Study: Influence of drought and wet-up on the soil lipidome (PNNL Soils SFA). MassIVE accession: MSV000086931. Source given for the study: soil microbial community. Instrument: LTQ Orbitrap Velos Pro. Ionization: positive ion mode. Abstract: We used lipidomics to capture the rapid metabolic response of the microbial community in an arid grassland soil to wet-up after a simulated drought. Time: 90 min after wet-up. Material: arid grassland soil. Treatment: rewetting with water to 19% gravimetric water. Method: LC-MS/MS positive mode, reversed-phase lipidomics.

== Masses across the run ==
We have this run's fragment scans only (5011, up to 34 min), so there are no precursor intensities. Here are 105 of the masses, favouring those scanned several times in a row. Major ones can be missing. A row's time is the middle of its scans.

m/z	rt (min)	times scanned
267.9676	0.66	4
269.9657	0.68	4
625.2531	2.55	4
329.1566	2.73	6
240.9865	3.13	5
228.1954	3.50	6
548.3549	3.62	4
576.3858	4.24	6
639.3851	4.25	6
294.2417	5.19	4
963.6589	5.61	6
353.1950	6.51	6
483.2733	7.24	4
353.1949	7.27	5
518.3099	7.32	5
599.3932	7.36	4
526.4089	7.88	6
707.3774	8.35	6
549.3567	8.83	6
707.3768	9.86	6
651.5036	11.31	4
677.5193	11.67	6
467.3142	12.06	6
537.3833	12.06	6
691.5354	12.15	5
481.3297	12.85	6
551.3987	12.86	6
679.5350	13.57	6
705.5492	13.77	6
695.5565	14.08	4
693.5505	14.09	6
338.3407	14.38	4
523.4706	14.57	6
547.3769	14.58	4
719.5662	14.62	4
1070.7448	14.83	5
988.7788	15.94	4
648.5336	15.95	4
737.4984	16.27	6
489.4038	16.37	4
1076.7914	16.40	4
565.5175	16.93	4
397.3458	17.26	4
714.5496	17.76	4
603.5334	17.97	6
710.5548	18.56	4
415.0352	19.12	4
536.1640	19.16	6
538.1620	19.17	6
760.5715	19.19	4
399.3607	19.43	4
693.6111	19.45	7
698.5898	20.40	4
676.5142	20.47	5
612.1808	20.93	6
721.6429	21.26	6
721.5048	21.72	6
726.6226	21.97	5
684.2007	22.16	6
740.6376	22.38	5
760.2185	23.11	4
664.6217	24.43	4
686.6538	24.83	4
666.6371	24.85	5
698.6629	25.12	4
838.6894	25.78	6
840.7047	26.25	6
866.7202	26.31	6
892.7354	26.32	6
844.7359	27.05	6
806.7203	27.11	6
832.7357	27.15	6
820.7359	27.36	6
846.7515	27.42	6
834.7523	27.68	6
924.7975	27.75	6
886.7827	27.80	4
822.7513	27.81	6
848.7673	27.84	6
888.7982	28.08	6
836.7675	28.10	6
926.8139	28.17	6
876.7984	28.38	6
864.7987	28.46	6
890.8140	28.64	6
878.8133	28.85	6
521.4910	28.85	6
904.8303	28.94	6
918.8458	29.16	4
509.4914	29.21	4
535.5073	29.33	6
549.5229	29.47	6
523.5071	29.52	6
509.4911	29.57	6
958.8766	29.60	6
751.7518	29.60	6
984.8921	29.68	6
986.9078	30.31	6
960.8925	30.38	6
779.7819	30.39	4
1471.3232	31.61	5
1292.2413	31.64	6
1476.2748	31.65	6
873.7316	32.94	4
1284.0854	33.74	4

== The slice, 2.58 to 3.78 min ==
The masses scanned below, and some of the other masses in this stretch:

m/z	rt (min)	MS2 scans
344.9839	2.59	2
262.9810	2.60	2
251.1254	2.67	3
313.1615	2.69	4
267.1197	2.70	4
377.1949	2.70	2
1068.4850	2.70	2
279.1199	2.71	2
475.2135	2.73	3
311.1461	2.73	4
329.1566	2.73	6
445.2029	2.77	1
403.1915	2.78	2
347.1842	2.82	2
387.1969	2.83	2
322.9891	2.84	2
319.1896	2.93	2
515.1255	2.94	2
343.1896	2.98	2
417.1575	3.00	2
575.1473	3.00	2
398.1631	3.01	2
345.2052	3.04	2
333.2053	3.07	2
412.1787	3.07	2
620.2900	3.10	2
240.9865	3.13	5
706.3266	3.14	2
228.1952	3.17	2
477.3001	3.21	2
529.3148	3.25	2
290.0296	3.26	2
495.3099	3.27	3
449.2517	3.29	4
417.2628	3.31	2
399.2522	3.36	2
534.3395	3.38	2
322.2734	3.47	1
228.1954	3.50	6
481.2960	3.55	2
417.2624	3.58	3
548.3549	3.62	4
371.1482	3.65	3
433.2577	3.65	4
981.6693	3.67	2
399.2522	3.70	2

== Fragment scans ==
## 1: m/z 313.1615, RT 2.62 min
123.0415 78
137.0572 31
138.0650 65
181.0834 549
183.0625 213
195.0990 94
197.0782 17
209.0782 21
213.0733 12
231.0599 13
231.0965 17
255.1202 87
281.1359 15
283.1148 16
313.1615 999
Ion C14H26NaO6+, likely [M+Na]+ of C14H26O6; structure open.
Fragment ions: 123.0415 C5H8NaO2+ | 137.0572 C6H10NaO2+ | 181.0834 C8H14NaO3+ | 183.0625 C7H12NaO4+ | 195.0990 C9H16NaO3+ | 255.1202 C11H20NaO5+ (loss of C3H6O) | 313.1615 precursor

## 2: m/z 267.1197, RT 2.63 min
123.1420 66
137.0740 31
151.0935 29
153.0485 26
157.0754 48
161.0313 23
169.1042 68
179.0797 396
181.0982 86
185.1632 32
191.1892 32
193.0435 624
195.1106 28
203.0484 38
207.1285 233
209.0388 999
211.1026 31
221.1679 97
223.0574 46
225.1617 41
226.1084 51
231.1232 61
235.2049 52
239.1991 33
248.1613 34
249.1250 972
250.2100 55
Tentative composition C12H20NaO5+. A better scan would help confirm this. Much of the strong signal is not assigned to this ion.

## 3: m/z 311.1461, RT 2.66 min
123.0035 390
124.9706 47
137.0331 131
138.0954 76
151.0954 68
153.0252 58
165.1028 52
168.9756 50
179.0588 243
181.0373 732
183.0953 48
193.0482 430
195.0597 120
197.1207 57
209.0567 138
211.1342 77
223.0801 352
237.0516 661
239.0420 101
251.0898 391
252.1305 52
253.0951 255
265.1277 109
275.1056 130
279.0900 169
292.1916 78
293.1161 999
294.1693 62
Tentative composition C14H24NaO6+. A better scan would help confirm this. Much of the strong signal is not assigned to this ion.

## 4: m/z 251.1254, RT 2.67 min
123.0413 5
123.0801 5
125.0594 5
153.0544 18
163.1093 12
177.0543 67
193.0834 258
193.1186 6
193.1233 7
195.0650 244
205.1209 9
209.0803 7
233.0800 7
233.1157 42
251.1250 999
Losses from the precursor: H2O to 233.1157. No formula scored well. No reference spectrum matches.

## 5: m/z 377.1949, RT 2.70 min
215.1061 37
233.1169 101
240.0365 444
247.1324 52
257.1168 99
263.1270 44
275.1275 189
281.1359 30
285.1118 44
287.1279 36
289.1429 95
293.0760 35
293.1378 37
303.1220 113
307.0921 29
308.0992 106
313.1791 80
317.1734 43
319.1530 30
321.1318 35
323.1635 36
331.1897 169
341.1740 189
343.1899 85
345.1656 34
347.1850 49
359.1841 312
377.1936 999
Ion C21H29O6+, likely [M+H]+ of C21H28O6; structure open.
Fragment ions: 215.1061 C14H15O2+ | 233.1169 C14H17O3+ | 247.1324 C15H19O3+ | 257.1168 C16H17O3+ | 263.1270 C15H19O4+ | 275.1275 C16H19O4+ | 287.1279 C17H19O4+ (loss of C4H10O2) | 289.1429 C17H21O4+ (loss of C4H8O2) | 293.1378 C16H21O5+ (loss of C5H8O) | 303.1220 C17H19O5+ (loss of C4H10O) | 313.1791 C20H25O3+ (loss of CH2O2 + H2O) | 317.1734 C19H25O4+ (loss of C2H4O2) | 319.1530 C18H23O5+ (loss of C3H6O) | 321.1318 C17H21O6+ (loss of C4H8) | 323.1635 C21H23O3+ (loss of 3 H2O) | 331.1897 C20H27O4+ (loss of CH2O2) | 341.1740 C21H25O4+ (loss of 2 H2O) | 347.1850 C20H27O5+ (loss of CH2O) | 359.1841 C21H27O5+ (loss of H2O) | 377.1936 precursor

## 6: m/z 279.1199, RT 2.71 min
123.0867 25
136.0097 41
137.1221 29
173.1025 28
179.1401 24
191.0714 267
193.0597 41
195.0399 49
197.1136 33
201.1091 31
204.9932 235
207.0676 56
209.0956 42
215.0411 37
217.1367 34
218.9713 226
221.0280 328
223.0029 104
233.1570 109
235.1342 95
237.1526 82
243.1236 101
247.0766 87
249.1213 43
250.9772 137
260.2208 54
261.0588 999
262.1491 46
Tentative composition C13H20NaO5+. A better scan would help confirm this. Much of the strong signal is not assigned to this ion.

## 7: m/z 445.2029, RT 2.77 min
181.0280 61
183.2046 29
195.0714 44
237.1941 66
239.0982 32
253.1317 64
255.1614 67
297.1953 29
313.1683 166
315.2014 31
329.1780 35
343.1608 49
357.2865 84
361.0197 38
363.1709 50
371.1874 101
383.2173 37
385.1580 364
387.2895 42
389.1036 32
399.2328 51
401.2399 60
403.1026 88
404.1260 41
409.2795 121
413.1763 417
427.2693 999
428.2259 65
The ion is C19H34NaO10+. A better scan would help confirm this. Much of the strong signal is not assigned to this ion.

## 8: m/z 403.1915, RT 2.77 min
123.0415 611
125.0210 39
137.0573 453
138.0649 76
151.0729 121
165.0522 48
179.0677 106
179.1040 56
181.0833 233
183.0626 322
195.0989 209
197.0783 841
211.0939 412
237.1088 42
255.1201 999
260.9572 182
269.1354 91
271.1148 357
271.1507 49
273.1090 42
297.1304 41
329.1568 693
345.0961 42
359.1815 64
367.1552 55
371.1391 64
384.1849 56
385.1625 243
Ion C17H32NaO9+, likely [M+Na]+ of C17H32O9; structure open.
Fragment ions: 123.0415 C5H8NaO2+ | 137.0573 C6H10NaO2+ | 151.0729 C7H12NaO2+ | 165.0522 C7H10NaO3+ | 179.0677 C8H12NaO3+ | 179.1040 C9H16NaO2+ | 181.0833 C8H14NaO3+ | 183.0626 C7H12NaO4+ | 195.0989 C9H16NaO3+ | 197.0783 C8H14NaO4+ | 211.0939 C9H16NaO4+ | 237.1088 C11H18NaO4+ | 255.1201 C11H20NaO5+ | 269.1354 C12H22NaO5+ | 271.1148 C11H20NaO6+ | 271.1507 C12H24NaO5+ | 297.1304 C13H22NaO6+ | 329.1568 C14H26NaO7+ (loss of C3H6O2)

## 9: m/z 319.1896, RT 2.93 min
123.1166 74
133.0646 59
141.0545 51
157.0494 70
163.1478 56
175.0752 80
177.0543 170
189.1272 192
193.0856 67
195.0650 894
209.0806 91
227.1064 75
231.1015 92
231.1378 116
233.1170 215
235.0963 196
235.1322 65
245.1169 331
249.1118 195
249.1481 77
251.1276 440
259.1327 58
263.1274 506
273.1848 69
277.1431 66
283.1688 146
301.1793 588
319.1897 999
The ion is C19H27O4+.
Fragment ions: 123.1166 C9H15+ | 133.0646 C9H9O+ | 141.0545 C7H9O3+ | 157.0494 C7H9O4+ | 163.1478 C12H19+ | 175.0752 C11H11O2+ | 177.0543 C10H9O3+ | 189.1272 C13H17O+ | 193.0856 C11H13O3+ | 195.0650 C10H11O4+ | 209.0806 C11H13O4+ | 231.1015 C14H15O3+ (loss of C5H12O) | 231.1378 C15H19O2+ (loss of C4H8O2) | 233.1170 C14H17O3+ (loss of C5H10O) | 235.0963 C13H15O4+ (loss of C6H12) | 235.1322 C14H19O3+ (loss of C5H8O) | 245.1169 C15H17O3+ (loss of C4H10O) | 249.1118 C14H17O4+ (loss of C5H10) | 249.1481 C15H21O3+ (loss of C4H6O) | 251.1276 C14H19O4+ (loss of C5H8) | 259.1327 C16H19O3+ (loss of C3H8O) | 263.1274 C15H19O4+ (loss of C4H8) | 273.1848 C18H25O2+ (loss of CH2O2) | 277.1431 C16H21O4+ (loss of C3H6) | 283.1688 C19H23O2+ (loss of 2 H2O) | 301.1793 C19H25O3+ (loss of H2O) | 319.1897 precursor

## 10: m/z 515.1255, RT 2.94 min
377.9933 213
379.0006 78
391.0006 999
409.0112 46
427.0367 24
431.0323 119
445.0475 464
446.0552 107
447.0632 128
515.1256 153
Losses from the precursor: C5H8 to 447.0632. Formula candidates: C22H24N2NaO11+, score 0.57; C28H23N2O6S+, score 0.10. The first would be C22H24N2O11 as [M+Na]+. If C22H24N2NaO11+: fragments: 447.0632 C17H16N2NaO11+, 445.0475 C17H14N2NaO11+, 431.0323 C16H12N2NaO11+, 391.0006 C13H8N2NaO11+, 379.0006 C12H8N2NaO11+. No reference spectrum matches.

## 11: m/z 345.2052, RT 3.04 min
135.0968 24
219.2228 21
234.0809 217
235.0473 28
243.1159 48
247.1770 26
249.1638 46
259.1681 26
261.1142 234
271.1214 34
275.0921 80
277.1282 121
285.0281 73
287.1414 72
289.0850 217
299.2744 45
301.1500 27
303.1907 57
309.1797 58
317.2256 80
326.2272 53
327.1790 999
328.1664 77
The ion is C21H29O4+. A better scan would help confirm this. Much of the strong signal is not assigned to this ion.

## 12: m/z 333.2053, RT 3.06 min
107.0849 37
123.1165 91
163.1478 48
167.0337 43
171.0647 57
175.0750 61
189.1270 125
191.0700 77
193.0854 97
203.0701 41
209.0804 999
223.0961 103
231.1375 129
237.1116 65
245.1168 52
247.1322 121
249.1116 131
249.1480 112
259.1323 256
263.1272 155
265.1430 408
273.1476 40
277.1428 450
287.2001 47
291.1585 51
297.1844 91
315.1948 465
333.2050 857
The ion is C20H29O4+.
Fragment ions: 123.1165 C9H15+ | 163.1478 C12H19+ | 167.0337 C8H7O4+ | 171.0647 C8H11O4+ | 175.0750 C11H11O2+ | 189.1270 C13H17O+ | 191.0700 C11H11O3+ | 193.0854 C11H13O3+ | 203.0701 C12H11O3+ | 209.0804 C11H13O4+ | 223.0961 C12H15O4+ | 231.1375 C15H19O2+ | 237.1116 C13H17O4+ (loss of C7H12) | 245.1168 C15H17O3+ (loss of C5H12O) | 247.1322 C15H19O3+ (loss of C5H10O) | 249.1116 C14H17O4+ (loss of C6H12) | 249.1480 C15H21O3+ (loss of C5H8O) | 259.1323 C16H19O3+ (loss of C4H10O) | 263.1272 C15H19O4+ (loss of C5H10) | 265.1430 C15H21O4+ (loss of C5H8) | 273.1476 C17H21O3+ (loss of C3H8O) | 277.1428 C16H21O4+ (loss of C4H8) | 287.2001 C19H27O2+ (loss of CH2O2) | 291.1585 C17H23O4+ (loss of C3H6) | 297.1844 C20H25O2+ (loss of 2 H2O) | 315.1948 C20H27O3+ (loss of H2O) | 333.2050 precursor

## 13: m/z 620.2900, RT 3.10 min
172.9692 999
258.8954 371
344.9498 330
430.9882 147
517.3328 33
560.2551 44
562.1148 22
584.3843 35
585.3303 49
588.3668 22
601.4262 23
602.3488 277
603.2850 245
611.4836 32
Tentative composition C28H46NO14+. A better scan would help confirm this. Much of the strong signal is not assigned to this ion.

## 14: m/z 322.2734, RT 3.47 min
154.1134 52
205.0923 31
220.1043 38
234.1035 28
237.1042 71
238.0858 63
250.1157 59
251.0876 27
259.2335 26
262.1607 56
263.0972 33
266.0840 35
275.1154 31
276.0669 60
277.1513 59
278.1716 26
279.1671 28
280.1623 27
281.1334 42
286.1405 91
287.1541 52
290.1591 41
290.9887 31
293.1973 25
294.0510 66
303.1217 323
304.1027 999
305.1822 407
Tentative composition C20H36NO2+. Much of the strong signal is not assigned to this ion.

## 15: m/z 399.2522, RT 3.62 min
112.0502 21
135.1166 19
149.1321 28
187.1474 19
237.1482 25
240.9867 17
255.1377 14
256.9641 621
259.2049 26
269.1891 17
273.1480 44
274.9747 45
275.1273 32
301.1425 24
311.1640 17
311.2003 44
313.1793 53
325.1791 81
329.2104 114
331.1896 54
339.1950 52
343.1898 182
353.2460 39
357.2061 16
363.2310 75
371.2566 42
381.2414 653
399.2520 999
Ion C25H35O4+, likely [M+H]+ of C25H34O4; structure open.
Fragment ions: 149.1321 C11H17+ | 273.1480 C17H21O3+ | 275.1273 C16H19O4+ | 311.2003 C21H27O2+ (loss of C4H8O2) | 313.1793 C20H25O3+ (loss of C5H10O) | 325.1791 C21H25O3+ (loss of C4H10O) | 329.2104 C21H29O3+ (loss of C4H6O) | 331.1896 C20H27O4+ (loss of C5H8) | 339.1950 C22H27O3+ (loss of C3H8O) | 343.1898 C21H27O4+ (loss of C4H8) | 353.2460 C24H33O2+ (loss of CH2O2) | 363.2310 C25H31O2+ (loss of 2 H2O) | 371.2566 C24H35O3+ (loss of CO) | 381.2414 C25H33O3+ (loss of H2O) | 399.2520 precursor
Possible structures for C25H34O4 [M+H]+ (probability): 0.14 C=C(C)C1CC23C(=O)C(C(=O)C(C)C)=C(O)C(CC=C(C)C)(CC2C1(C)C)C3=O | 0.05 CC(C)=CCC1(CC=C(C)C)C(=O)C(C(=O)C(C)C)=C(O)C2=C1OC(C)(C)C=C2 | 0.81 something else

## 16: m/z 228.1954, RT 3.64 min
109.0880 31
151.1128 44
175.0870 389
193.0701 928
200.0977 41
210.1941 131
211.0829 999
Tentative composition C13H26NO2+. Much of the strong signal is not assigned to this ion.

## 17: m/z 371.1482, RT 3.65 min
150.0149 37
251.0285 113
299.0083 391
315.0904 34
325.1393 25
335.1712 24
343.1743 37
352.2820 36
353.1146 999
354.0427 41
The ion is C21H23O6+. A better scan would help confirm this. Much of the strong signal is not assigned to this ion.

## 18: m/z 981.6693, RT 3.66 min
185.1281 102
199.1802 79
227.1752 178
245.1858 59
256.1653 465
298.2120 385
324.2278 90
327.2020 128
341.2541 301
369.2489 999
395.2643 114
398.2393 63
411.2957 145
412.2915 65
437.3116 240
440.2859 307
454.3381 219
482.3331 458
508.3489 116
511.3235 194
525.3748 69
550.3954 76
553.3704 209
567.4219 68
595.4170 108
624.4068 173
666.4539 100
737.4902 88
Tentative composition C48H89N10O11+.
Fragment ions: 185.1281 C9H17N2O2+ | 199.1802 C11H23N2O+ | 227.1752 C12H23N2O2+ | 245.1858 C12H25N2O3+ | 256.1653 C12H22N3O3+ | 298.2120 C15H28N3O3+ | 324.2278 C17H30N3O3+ | 341.2541 C17H33N4O3+

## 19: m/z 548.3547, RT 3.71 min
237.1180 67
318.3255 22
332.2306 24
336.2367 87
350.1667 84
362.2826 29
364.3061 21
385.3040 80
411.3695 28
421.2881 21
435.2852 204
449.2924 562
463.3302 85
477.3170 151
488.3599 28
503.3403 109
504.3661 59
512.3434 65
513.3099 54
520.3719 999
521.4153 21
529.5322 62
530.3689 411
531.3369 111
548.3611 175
Tentative composition C27H46N7O5+. A better scan would help confirm this. Much of the strong signal is not assigned to this ion.

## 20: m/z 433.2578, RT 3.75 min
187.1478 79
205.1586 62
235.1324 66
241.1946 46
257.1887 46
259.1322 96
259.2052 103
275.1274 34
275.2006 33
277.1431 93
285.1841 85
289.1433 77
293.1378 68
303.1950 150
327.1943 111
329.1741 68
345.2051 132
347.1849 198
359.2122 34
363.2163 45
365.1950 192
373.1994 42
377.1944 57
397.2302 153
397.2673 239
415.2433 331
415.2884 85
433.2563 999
Ion C25H37O6+, likely [M+H]+ of C25H36O6; structure open.
Fragment ions: 187.1478 C14H19+ | 205.1586 C14H21O+ | 235.1324 C14H19O3+ | 241.1946 C18H25+ | 257.1887 C18H25O+ | 259.1322 C16H19O3+ | 259.2052 C18H27O+ | 275.1274 C16H19O4+ | 275.2006 C18H27O2+ | 277.1431 C16H21O4+ | 285.1841 C19H25O2+ | 289.1433 C17H21O4+ | 293.1378 C16H21O5+ | 303.1950 C19H27O3+ | 327.1943 C21H27O3+ | 329.1741 C20H25O4+ | 345.2051 C21H29O4+ (loss of C4H8O2) | 347.1849 C20H27O5+ (loss of C5H10O) | 363.2163 C21H31O5+ (loss of C4H6O) | 365.1950 C20H29O6+ (loss of C5H8) | 373.1994 C22H29O5+ (loss of C3H8O) | 377.1944 C21H29O6+ (loss of C4H8) | 433.2563 precursor
Possible structures for C25H36O6 [M+H]+ (probability): 0.10 Colupdox a, CC(C)=CCC12CC(C(C)(C)O)OC1=C(CC1OC1(C)C)C(O)=C(C(=O)C(C)C)C2=O | 0.90 something else

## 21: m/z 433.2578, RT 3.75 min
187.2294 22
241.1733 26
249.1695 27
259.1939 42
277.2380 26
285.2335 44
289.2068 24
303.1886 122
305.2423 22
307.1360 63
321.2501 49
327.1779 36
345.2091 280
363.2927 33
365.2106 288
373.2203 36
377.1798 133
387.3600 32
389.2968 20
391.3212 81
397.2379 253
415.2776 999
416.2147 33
Tentative composition C25H37O6+. A better scan would help confirm this. Much of the strong signal is not assigned to this ion.

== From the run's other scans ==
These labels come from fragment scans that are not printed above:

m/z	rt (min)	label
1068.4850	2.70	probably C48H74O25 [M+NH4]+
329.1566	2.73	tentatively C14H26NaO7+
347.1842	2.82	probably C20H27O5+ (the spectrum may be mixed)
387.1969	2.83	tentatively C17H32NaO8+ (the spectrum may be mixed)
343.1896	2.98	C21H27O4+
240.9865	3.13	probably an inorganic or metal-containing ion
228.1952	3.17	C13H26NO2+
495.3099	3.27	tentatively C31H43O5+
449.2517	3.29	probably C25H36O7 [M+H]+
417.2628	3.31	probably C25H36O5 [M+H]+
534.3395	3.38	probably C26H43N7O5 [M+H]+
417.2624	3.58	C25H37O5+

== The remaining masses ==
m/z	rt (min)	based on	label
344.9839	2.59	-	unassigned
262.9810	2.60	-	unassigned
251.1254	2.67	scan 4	unassigned
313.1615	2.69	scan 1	probably C14H26O6 [M+Na]+
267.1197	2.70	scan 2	tentatively C12H20NaO5+ (the spectrum may be mixed)
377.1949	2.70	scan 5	probably C21H28O6 [M+H]+
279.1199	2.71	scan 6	tentatively C13H20NaO5+ (the spectrum may be mixed)
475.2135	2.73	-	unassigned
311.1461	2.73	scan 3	tentatively C14H24NaO6+ (the spectrum may be mixed)
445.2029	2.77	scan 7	probably C19H34NaO10+ (the spectrum may be mixed)
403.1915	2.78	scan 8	probably C17H32O9 [M+Na]+
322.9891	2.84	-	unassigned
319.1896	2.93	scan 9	C19H27O4+
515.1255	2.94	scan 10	unassigned
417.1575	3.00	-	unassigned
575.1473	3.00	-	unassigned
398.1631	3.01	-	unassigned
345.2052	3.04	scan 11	probably C21H29O4+ (the spectrum may be mixed)
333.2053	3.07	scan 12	C20H29O4+
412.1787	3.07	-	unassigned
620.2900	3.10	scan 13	tentatively C28H46NO14+ (the spectrum may be mixed)
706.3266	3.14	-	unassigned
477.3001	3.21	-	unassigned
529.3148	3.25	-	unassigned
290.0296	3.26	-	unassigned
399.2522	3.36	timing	probably [M+H-H2O]+ of the molecule that gives 417.2628 (C25H36O5)
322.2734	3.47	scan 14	tentatively C20H36NO2+ (the spectrum may be mixed)
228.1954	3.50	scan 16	tentatively C13H26NO2+ (the spectrum may be mixed)
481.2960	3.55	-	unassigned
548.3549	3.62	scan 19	tentatively C27H46N7O5+ (the spectrum may be mixed)
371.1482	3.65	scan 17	probably C21H23O6+ (the spectrum may be mixed)
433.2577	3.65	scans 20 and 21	probably C25H36O6 [M+H]+
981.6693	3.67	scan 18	tentatively C48H89N10O11+
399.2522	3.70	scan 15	probably C25H34O4 [M+H]+

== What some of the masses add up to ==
- At 3.31 min, 2 masses probably come from one molecule, C25H36O5: 417.2628 [M+H]+ and 399.2522 [M+H-H2O]+.